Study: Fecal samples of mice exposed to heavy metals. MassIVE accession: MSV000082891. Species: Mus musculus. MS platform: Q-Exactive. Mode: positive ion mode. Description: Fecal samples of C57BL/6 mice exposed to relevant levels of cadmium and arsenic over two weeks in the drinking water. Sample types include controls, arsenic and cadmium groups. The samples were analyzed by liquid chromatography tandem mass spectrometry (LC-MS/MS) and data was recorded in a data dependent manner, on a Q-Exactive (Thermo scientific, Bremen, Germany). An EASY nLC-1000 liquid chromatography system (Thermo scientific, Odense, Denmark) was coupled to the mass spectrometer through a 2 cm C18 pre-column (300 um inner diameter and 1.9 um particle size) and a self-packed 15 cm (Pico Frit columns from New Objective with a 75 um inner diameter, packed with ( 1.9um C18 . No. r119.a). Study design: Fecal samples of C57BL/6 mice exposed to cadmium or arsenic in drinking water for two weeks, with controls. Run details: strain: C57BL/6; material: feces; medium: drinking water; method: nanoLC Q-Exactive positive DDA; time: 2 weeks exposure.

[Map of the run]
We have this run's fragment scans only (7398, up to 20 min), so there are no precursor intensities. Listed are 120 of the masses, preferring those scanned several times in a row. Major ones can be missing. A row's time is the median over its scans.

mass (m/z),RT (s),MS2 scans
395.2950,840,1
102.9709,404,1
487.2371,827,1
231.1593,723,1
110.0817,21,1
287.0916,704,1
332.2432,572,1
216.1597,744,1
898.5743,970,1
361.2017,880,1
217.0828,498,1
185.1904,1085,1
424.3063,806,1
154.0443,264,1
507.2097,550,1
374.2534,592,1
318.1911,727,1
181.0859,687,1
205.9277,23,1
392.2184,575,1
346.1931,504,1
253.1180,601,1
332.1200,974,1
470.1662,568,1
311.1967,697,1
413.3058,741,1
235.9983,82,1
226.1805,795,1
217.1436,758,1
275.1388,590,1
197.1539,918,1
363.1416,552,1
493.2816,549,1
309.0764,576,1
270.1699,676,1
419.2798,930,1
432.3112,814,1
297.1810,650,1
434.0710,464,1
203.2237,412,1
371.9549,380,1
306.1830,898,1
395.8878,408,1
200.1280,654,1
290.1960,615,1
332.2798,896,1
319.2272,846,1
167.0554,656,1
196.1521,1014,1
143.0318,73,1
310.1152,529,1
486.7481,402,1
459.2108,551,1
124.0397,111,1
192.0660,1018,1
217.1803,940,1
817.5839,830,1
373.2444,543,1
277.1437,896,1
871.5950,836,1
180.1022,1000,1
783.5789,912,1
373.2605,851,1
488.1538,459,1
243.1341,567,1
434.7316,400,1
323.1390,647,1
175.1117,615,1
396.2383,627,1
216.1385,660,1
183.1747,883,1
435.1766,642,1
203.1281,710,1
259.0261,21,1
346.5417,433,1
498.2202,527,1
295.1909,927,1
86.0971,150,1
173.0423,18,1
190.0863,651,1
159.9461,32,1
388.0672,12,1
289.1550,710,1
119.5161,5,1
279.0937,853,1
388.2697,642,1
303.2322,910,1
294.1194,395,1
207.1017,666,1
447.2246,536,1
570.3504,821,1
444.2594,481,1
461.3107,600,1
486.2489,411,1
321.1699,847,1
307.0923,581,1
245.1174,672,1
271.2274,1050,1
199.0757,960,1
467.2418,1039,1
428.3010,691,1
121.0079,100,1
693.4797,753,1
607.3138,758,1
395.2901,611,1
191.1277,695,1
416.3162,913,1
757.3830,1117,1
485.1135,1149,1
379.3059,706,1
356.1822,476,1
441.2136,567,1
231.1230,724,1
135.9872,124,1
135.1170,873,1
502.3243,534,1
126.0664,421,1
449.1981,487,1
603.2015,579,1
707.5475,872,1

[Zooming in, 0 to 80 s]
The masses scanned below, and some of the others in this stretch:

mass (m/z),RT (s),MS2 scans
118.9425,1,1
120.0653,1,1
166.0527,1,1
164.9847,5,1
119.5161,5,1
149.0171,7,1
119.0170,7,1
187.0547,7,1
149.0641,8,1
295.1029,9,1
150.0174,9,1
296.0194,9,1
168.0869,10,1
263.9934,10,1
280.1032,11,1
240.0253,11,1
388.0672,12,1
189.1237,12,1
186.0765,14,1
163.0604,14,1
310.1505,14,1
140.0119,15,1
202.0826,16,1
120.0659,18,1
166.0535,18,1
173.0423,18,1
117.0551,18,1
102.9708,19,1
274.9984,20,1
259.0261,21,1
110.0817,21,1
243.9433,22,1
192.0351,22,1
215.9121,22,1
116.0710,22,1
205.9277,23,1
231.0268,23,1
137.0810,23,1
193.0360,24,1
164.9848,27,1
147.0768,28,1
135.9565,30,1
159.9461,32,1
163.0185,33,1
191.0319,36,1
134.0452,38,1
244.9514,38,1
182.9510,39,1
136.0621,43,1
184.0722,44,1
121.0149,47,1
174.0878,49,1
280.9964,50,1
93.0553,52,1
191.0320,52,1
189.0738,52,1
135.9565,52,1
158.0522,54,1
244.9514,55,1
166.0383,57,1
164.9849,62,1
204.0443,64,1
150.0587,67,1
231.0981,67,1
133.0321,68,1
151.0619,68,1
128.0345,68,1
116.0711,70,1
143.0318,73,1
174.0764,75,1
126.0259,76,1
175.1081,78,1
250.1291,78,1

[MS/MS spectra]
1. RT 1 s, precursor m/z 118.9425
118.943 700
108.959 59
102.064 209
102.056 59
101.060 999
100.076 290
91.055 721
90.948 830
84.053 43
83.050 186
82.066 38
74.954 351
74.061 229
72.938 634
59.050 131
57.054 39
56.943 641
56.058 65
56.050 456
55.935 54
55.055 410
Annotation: Reads as iron adduct ion (FeCH3O3+). This scan alone may not settle the call.

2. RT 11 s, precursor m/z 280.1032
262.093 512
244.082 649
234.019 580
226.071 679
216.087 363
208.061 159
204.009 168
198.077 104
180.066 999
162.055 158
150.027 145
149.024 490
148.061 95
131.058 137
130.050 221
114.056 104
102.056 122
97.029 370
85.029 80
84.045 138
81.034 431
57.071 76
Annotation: Ion C10H18NO8+, likely [M+H]+ of C10H17NO8; structure open.
Chance of each structure for C10H17NO8 [M+H]+: O=C(O)CCC(NCC(=O)C(O)C(O)CO)C(=O)O (in silico) 0.05 | NC(CCC(=O)O)C(=O)OCC1OC(O)C(O)C1O 0.03 | O=C(O)CCC(NCC1(O)OCC(O)C1O)C(=O)O (in silico) 0.03 | not listed 0.89
Peaks: 262.093 = C10H16NO7+ loss of H2O | 244.082 = C10H14NO6+ loss of 2 H2O | 226.071 = C10H12NO5+ loss of 3 H2O | 216.087 = C9H14NO5+ loss of CH2O2 + H2O | 208.061 = C10H10NO4+ | 198.077 = C9H12NO4+ | 180.066 = C9H10NO3+ | 162.055 = C9H8NO2+ | 149.024 = C8H5O3+ | 148.061 = C5H10NO4+ loss of C5H8O4 | 130.050 = C5H8NO3+ loss of C5H10O5 | 114.056 = C5H8NO2+ loss of C5H10O6 | 102.056 = C4H8NO2+ loss of C6H10O6 | 97.029 = C5H5O2+ loss of C5H13NO6 | 85.029 = C4H5O2+ loss of C6H13NO6 | 84.045 = C4H6NO+ loss of C6H12O7 | 81.034 = C5H5O+ loss of C5H13NO7 | 57.071 = C4H9+

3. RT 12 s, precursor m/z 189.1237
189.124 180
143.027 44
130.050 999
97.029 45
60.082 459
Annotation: Composition C8H17N2O3+; not identified further.
Peaks: 189.124 = C8H17N2O3+ precursor | 130.050 = C5H8NO3+ loss of C3H9N | 97.029 = C5H5O2+ | 60.082 = C3H10N+ loss of C5H7NO3

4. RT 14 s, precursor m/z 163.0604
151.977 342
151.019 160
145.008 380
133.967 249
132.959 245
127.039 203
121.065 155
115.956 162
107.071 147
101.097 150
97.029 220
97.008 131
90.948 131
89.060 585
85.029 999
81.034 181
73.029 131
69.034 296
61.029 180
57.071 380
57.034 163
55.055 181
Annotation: Composition C6H11O5+; not identified further.
Peaks: 127.039 = C6H7O3+ loss of 2 H2O | 107.071 = C4H11O3+ loss of C2O2 | 97.029 = C5H5O2+ | 89.060 = C4H9O2+ loss of C2H2O3 | 85.029 = C4H5O2+ loss of C2H6O3 | 81.034 = C5H5O+ | 73.029 = C3H5O2+ loss of C3H6O3 | 69.034 = C4H5O+ loss of C2H6O4 | 61.029 = C2H5O2+ loss of C4H6O3 | 57.071 = C4H9+ loss of C2H2O5 | 57.034 = C3H5O+ loss of C3H6O4 | 55.055 = C4H7+ loss of C2H4O5

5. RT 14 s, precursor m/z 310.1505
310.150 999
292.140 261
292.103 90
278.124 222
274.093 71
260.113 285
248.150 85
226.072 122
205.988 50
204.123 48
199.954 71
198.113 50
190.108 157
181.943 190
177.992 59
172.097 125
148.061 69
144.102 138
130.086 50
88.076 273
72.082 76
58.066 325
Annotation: Tentative composition C12H24NO8+.
Chance of each structure for C12H23NO8 [M+H]+: OCC1NCCC(O)C1OC1OC(CO)C(O)C(O)C1O 0.21 | methyl 5-(2,3,4,5,6-pentahydroxyhexanoylamino)pentanoate, COC(=O)CCCCNC(=O)C(O)C(O)C(O)C(O)CO 0.09 | COC1OC(CC2(CO)NCC(O)C2O)C(O)C(O)C1O 0.09 | COC1OC(CN2CC(O)C(O)C2CO)C(O)C(O)C1O 0.04 | not listed 0.57
Peaks: 310.150 = C12H24NO8+ precursor | 292.140 = C12H22NO7+ loss of H2O | 278.124 = C11H20NO7+ loss of CH4O | 260.113 = C11H18NO6+ | 248.150 = C11H22NO5+ loss of CH2O3 | 226.072 = C10H12NO5+ | 204.123 = C9H18NO4+ loss of C3H6O4 | 198.113 = C10H16NO3+ | 190.108 = C8H16NO4+ loss of C4H8O4 | 172.097 = C8H14NO3+ loss of C4H10O5 | 148.061 = C5H10NO4+ loss of C7H14O4 | 144.102 = C7H14NO2+ loss of C5H10O6 | 130.086 = C6H12NO2+ loss of C6H12O6 | 88.076 = C4H10NO+ | 72.082 = C4H10N+ | 58.066 = C3H8N+

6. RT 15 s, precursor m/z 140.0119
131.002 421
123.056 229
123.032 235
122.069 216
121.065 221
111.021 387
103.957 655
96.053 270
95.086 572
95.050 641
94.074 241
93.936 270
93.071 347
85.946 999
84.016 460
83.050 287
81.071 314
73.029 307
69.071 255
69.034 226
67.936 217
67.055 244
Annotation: By mass alone: 73.029 C3H5O2+. No formula scored well. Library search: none.

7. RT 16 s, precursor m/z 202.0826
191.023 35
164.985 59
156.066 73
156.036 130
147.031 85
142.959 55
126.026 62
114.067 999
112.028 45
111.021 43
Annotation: By mass alone: 114.067 C4H8N3O+. Tentative formulas, best first: C7H12N3O4+, score 0.22. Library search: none.

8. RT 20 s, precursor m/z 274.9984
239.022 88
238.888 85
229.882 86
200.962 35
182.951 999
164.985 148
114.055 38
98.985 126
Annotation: Reads as inorganic or metal-containing ion.

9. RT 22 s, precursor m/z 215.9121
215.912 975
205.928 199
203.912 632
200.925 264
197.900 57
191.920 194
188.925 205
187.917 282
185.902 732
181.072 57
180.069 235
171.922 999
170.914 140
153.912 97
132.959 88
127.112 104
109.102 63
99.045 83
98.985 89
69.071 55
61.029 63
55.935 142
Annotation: Reads as iron adduct ion (FeC2H5O6Cl+).

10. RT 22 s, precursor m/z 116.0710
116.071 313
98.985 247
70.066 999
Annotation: Composition C5H10NO2+; not identified further. Class: Carboxylic acids and derivatives. Possibly formed in the source.
Peaks: 116.071 = C5H10NO2+ precursor | 70.066 = C4H8N+ loss of CH2O2

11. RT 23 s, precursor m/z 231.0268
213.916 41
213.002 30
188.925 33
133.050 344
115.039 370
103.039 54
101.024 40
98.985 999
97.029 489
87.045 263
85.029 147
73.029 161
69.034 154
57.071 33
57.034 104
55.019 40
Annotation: Ion C5H12O8P+, likely [M+H]+ of C5H11O8P; structure open.
Chance of each structure for C5H11O8P [M+H]+: Ribulose 5-phosphate, O=C(CO)C(O)C(O)COP(=O)(O)O 0.33 | not listed 0.67
Peaks: 133.050 = C5H9O4+ loss of H3PO4 | 115.039 = C5H7O3+ | 103.039 = C4H7O3+ loss of CH5O5P | 98.985 = H4O4P+ loss of C5H8O4 | 97.029 = C5H5O2+ | 87.045 = C4H7O2+ loss of CH5O6P | 85.029 = C4H5O2+ | 73.029 = C3H5O2+ loss of C2H7O6P | 69.034 = C4H5O+ | 57.034 = C3H5O+ loss of C2H7O7P | 55.019 = C3H3O+

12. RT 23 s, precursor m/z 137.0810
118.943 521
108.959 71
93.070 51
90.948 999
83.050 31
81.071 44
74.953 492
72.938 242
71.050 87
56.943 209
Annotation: Ion C5H13O4+, likely [M+H]+ of C5H12O4; structure open. Much of the strong signal is not assigned to this ion.

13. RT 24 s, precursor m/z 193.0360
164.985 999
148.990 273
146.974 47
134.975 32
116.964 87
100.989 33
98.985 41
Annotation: Reads as inorganic or metal-containing ion.

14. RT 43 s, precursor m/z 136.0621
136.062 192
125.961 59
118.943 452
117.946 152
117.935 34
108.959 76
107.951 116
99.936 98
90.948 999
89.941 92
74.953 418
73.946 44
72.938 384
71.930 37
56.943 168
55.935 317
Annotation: Tentative composition C5H6N5+. Much of the strong signal is not assigned to this ion.

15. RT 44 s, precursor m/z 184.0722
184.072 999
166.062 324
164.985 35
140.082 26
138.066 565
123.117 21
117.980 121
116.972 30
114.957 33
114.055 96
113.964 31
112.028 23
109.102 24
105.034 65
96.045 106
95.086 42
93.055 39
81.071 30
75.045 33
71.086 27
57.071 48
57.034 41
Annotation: Ion C7H10N3O3+, likely [M+H]+ of C7H9N3O3; structure open.
Chance of each structure for C7H9N3O3 [M+H]+: Cc1nc(N)[nH]c(=O)c1CC(=O)O 0.43 | not listed 0.57
Peaks: 184.072 = C7H10N3O3+ precursor | 166.062 = C7H8N3O2+ loss of H2O | 140.082 = C6H10N3O+ loss of CO2 | 138.066 = C6H8N3O+ loss of CH2O2 | 114.055 = C5H8NO2+ loss of C2H2N2O | 96.045 = C5H6NO+ loss of C2H4N2O2 | 81.071 = C6H9+ loss of CHN3O3 | 75.045 = C3H7O2+ loss of C4H3N3O | 57.071 = C4H9+ loss of C3HN3O3 | 57.034 = C3H5O+ loss of C4H5N3O2

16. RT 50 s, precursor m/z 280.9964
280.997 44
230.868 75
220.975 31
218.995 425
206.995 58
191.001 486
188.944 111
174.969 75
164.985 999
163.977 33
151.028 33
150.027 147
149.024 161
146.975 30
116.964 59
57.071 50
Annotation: Reads as iron adduct ion (FeC7H13O8+).

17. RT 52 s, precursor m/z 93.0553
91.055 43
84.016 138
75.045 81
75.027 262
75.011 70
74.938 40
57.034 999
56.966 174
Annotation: Tentative composition C3H9O3+. The call may need more than this one scan.
Chance of each structure for C3H8O3 [M+H]+: Glycerol, OCC(O)CO 0.23 | propane-1,1,2-triol, CC(O)C(O)O 0.05 | not listed 0.72
Peaks: 75.045 = C3H7O2+ loss of H2O | 57.034 = C3H5O+ loss of 2 H2O

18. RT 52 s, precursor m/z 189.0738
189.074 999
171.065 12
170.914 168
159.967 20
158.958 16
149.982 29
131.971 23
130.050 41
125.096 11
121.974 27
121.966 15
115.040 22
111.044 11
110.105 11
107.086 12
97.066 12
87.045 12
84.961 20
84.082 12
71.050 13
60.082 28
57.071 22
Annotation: Composition C6H14NaO5+; not identified further. Another ion of the same compound would help confirm this.

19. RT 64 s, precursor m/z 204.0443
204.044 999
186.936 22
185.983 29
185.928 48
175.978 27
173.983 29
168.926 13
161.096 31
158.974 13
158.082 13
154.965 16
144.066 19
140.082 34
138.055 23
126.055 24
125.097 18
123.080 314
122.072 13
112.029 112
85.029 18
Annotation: By mass alone: 144.066 C6H10NO3+, 140.082 C6H10N3O+, 85.029 C4H5O2+. No formula scored well. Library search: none.

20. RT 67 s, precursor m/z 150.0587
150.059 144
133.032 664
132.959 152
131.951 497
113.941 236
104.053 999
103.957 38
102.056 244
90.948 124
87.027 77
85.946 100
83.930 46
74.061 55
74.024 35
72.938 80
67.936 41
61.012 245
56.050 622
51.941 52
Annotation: C5H11NO2S, [M+H]+: Methionine or an isomer (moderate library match). CSCCC(N)C(=O)O.
Peaks: 150.059 = C5H12NO2S+ precursor | 133.032 = C5H9O2S+ loss of NH3 | 104.053 = C4H10NS+ loss of CH2O2 | 102.056 = C4H8NO2+ loss of CH4S | 87.027 = C4H7S+ loss of CH5NO2 | 74.061 = C3H8NO+ loss of C2H4OS | 74.024 = C2H4NO2+ loss of C3H8S | 61.012 = C2H5S+ loss of C3H7NO2 | 56.050 = C3H6N+ loss of C2H6O2S

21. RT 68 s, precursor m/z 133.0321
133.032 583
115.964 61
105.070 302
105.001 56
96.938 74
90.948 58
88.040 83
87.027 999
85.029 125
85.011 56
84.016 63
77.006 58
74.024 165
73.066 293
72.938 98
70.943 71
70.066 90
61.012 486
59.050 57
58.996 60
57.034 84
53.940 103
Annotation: Elutes with scan 20, and together they fit one molecule, C5H11NO2S, as [M+H]+ there and [M+H-NH3]+ here. That would make the ion C5H9O2S+.
Peaks: 133.032 = C5H9O2S+ precursor | 105.001 = C3H5O2S+ loss of C2H4 | 87.027 = C4H7S+ loss of CH2O2 | 85.029 = C4H5O2+ loss of CH4S | 85.011 = C4H5S+ loss of CH4O2 | 77.006 = C2H5OS+ loss of C3H4O | 73.066 = C4H9O+ loss of COS | 61.012 = C2H5S+ loss of C3H4O2 | 59.050 = C3H7O+ loss of C2H2OS | 58.996 = C2H3S+ loss of C3H6O2 | 57.034 = C3H5O+ loss of C2H4OS

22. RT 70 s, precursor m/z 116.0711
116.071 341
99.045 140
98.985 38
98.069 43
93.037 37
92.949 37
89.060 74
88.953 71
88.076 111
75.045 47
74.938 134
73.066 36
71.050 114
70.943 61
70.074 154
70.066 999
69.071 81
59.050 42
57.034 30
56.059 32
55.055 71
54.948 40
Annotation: Composition C5H10NO2+; not identified further. Possibly formed in the source.
Peaks: 116.071 = C5H10NO2+ precursor | 99.045 = C5H7O2+ loss of NH3 | 89.060 = C4H9O2+ loss of HCN | 88.076 = C4H10NO+ loss of CO | 75.045 = C3H7O2+ loss of C2H3N | 71.050 = C4H7O+ loss of CH3NO | 70.066 = C4H8N+ loss of CH2O2 | 59.050 = C3H7O+ loss of C2H3NO | 55.055 = C4H7+ loss of CH3NO2

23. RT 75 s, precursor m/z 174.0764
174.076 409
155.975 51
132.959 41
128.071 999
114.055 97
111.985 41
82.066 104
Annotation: Ion C7H12NO4+, likely [M+H]+ of C7H11NO4; structure open.
Peaks: 174.076 = C7H12NO4+ precursor | 128.071 = C6H10NO2+ loss of CH2O2 | 114.055 = C5H8NO2+ loss of C2H4O2 | 82.066 = C5H8N+ loss of C2H4O4

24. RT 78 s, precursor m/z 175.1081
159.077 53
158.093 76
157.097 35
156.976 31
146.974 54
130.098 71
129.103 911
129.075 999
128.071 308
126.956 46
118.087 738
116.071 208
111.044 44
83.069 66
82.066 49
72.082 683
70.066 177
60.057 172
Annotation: Tentatively Gly-Val, CC(C)C(NC(=O)CN)C(=O)O or a related isomer (C7H14N2O3, [M+H]+).
Peaks: 159.077 = C6H11N2O3+ loss of CH4 | 129.103 = C6H13N2O+ loss of CH2O2 | 128.071 = C6H10NO2+ loss of CH5NO | 118.087 = C5H12NO2+ loss of C2H3NO | 116.071 = C5H10NO2+ loss of C2H5NO | 111.044 = C6H7O2+ | 82.066 = C5H8N+ loss of C2H7NO3 | 72.082 = C4H10N+ loss of C3H5NO3 | 70.066 = C4H8N+ loss of C3H7NO3

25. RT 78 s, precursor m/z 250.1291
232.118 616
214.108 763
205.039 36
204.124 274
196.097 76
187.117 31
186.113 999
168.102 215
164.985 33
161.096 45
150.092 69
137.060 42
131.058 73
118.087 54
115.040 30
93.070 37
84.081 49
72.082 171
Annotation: Ion C10H20NO6+, likely [M+H]+ of C10H19NO6; structure open. Class: Carboxylic acids and derivatives.
Chance of each structure for C10H19NO6 [M+H]+: CC(C)C(NCC1(O)OCC(O)C1O)C(=O)O (in silico) 0.14 | CC(C)C(NCC(=O)C(O)C(O)CO)C(=O)O 0.13 | O=C(O)CCCCNCC1(O)OCC(O)C1O 0.04 | not listed 0.69
Peaks: 232.118 = C10H18NO5+ loss of H2O | 214.108 = C10H16NO4+ loss of 2 H2O | 204.124 = C9H18NO4+ loss of CH2O2 | 196.097 = C10H14NO3+ loss of 3 H2O | 186.113 = C9H16NO3+ loss of CH2O2 + H2O | 168.102 = C9H14NO2+ | 150.092 = C9H12NO+ | 137.060 = C8H9O2+ | 118.087 = C5H12NO2+ loss of C5H8O4 | 84.081 = C5H10N+ loss of C5H10O6 | 72.082 = C4H10N+ loss of C6H10O6

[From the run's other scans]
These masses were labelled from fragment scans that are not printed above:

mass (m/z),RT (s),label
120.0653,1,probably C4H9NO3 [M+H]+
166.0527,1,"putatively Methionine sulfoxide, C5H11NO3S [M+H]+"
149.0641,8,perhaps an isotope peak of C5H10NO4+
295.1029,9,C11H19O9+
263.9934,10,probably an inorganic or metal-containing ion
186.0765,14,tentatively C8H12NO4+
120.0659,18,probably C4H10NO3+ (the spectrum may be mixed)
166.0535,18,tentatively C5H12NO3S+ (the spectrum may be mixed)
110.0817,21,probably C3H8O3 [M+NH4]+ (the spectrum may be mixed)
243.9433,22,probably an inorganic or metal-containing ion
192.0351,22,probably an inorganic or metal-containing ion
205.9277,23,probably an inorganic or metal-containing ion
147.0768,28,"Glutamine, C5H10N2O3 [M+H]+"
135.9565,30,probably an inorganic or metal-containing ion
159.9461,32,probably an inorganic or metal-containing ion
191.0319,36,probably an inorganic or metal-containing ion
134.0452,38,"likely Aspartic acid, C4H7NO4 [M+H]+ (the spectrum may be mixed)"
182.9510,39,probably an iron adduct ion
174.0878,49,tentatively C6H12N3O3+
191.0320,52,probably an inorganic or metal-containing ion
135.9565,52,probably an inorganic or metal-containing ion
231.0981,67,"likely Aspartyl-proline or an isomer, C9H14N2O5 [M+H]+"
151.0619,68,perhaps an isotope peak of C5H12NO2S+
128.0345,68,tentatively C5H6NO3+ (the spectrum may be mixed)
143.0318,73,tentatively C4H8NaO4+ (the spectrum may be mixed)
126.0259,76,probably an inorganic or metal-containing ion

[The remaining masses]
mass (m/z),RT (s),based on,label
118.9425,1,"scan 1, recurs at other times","probably an iron adduct ion (perhaps background, or a peak's tail)"
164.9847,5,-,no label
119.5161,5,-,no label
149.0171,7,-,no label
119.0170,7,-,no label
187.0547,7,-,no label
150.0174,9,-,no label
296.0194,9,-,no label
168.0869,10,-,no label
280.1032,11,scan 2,probably C10H17NO8 [M+H]+
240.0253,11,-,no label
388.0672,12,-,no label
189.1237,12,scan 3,C8H17N2O3+
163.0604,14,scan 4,C6H11O5+
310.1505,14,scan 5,tentatively C12H24NO8+
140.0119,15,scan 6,no label
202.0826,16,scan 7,no label
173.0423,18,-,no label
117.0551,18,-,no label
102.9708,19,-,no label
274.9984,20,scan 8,probably an inorganic or metal-containing ion
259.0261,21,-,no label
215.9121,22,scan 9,probably an iron adduct ion
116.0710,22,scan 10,C5H10NO2+
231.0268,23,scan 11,probably C5H11O8P [M+H]+
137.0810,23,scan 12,probably C5H12O4 [M+H]+ (the spectrum may be mixed)
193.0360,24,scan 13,probably an inorganic or metal-containing ion
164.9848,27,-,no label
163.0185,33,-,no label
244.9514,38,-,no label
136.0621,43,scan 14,tentatively C5H6N5+ (the spectrum may be mixed)
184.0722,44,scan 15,probably C7H9N3O3 [M+H]+
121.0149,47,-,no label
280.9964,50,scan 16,probably an iron adduct ion
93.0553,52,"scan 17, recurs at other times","tentatively C3H9O3+ (perhaps background, or a peak's tail)"
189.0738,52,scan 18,probably C6H14NaO5+
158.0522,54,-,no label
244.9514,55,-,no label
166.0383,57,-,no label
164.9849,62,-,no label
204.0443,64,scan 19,no label
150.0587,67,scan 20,"tentatively Methionine or an isomer, C5H11NO2S [M+H]+"
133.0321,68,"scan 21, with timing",probably [M+H-NH3]+ of the molecule that gives 150.0587 (tentatively Methionine or an isomer)
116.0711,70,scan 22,C5H10NO2+
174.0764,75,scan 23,probably C7H11NO4 [M+H]+
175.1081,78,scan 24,"tentatively Gly-Val or an isomer, C7H14N2O3 [M+H]+"
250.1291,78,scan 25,probably C10H19NO6 [M+H]+

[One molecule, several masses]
- At 67 s, 2 masses probably come from one molecule, tentatively Methionine or an isomer (C5H11NO2S): 150.0587 [M+H]+ and 133.0321 [M+H-NH3]+.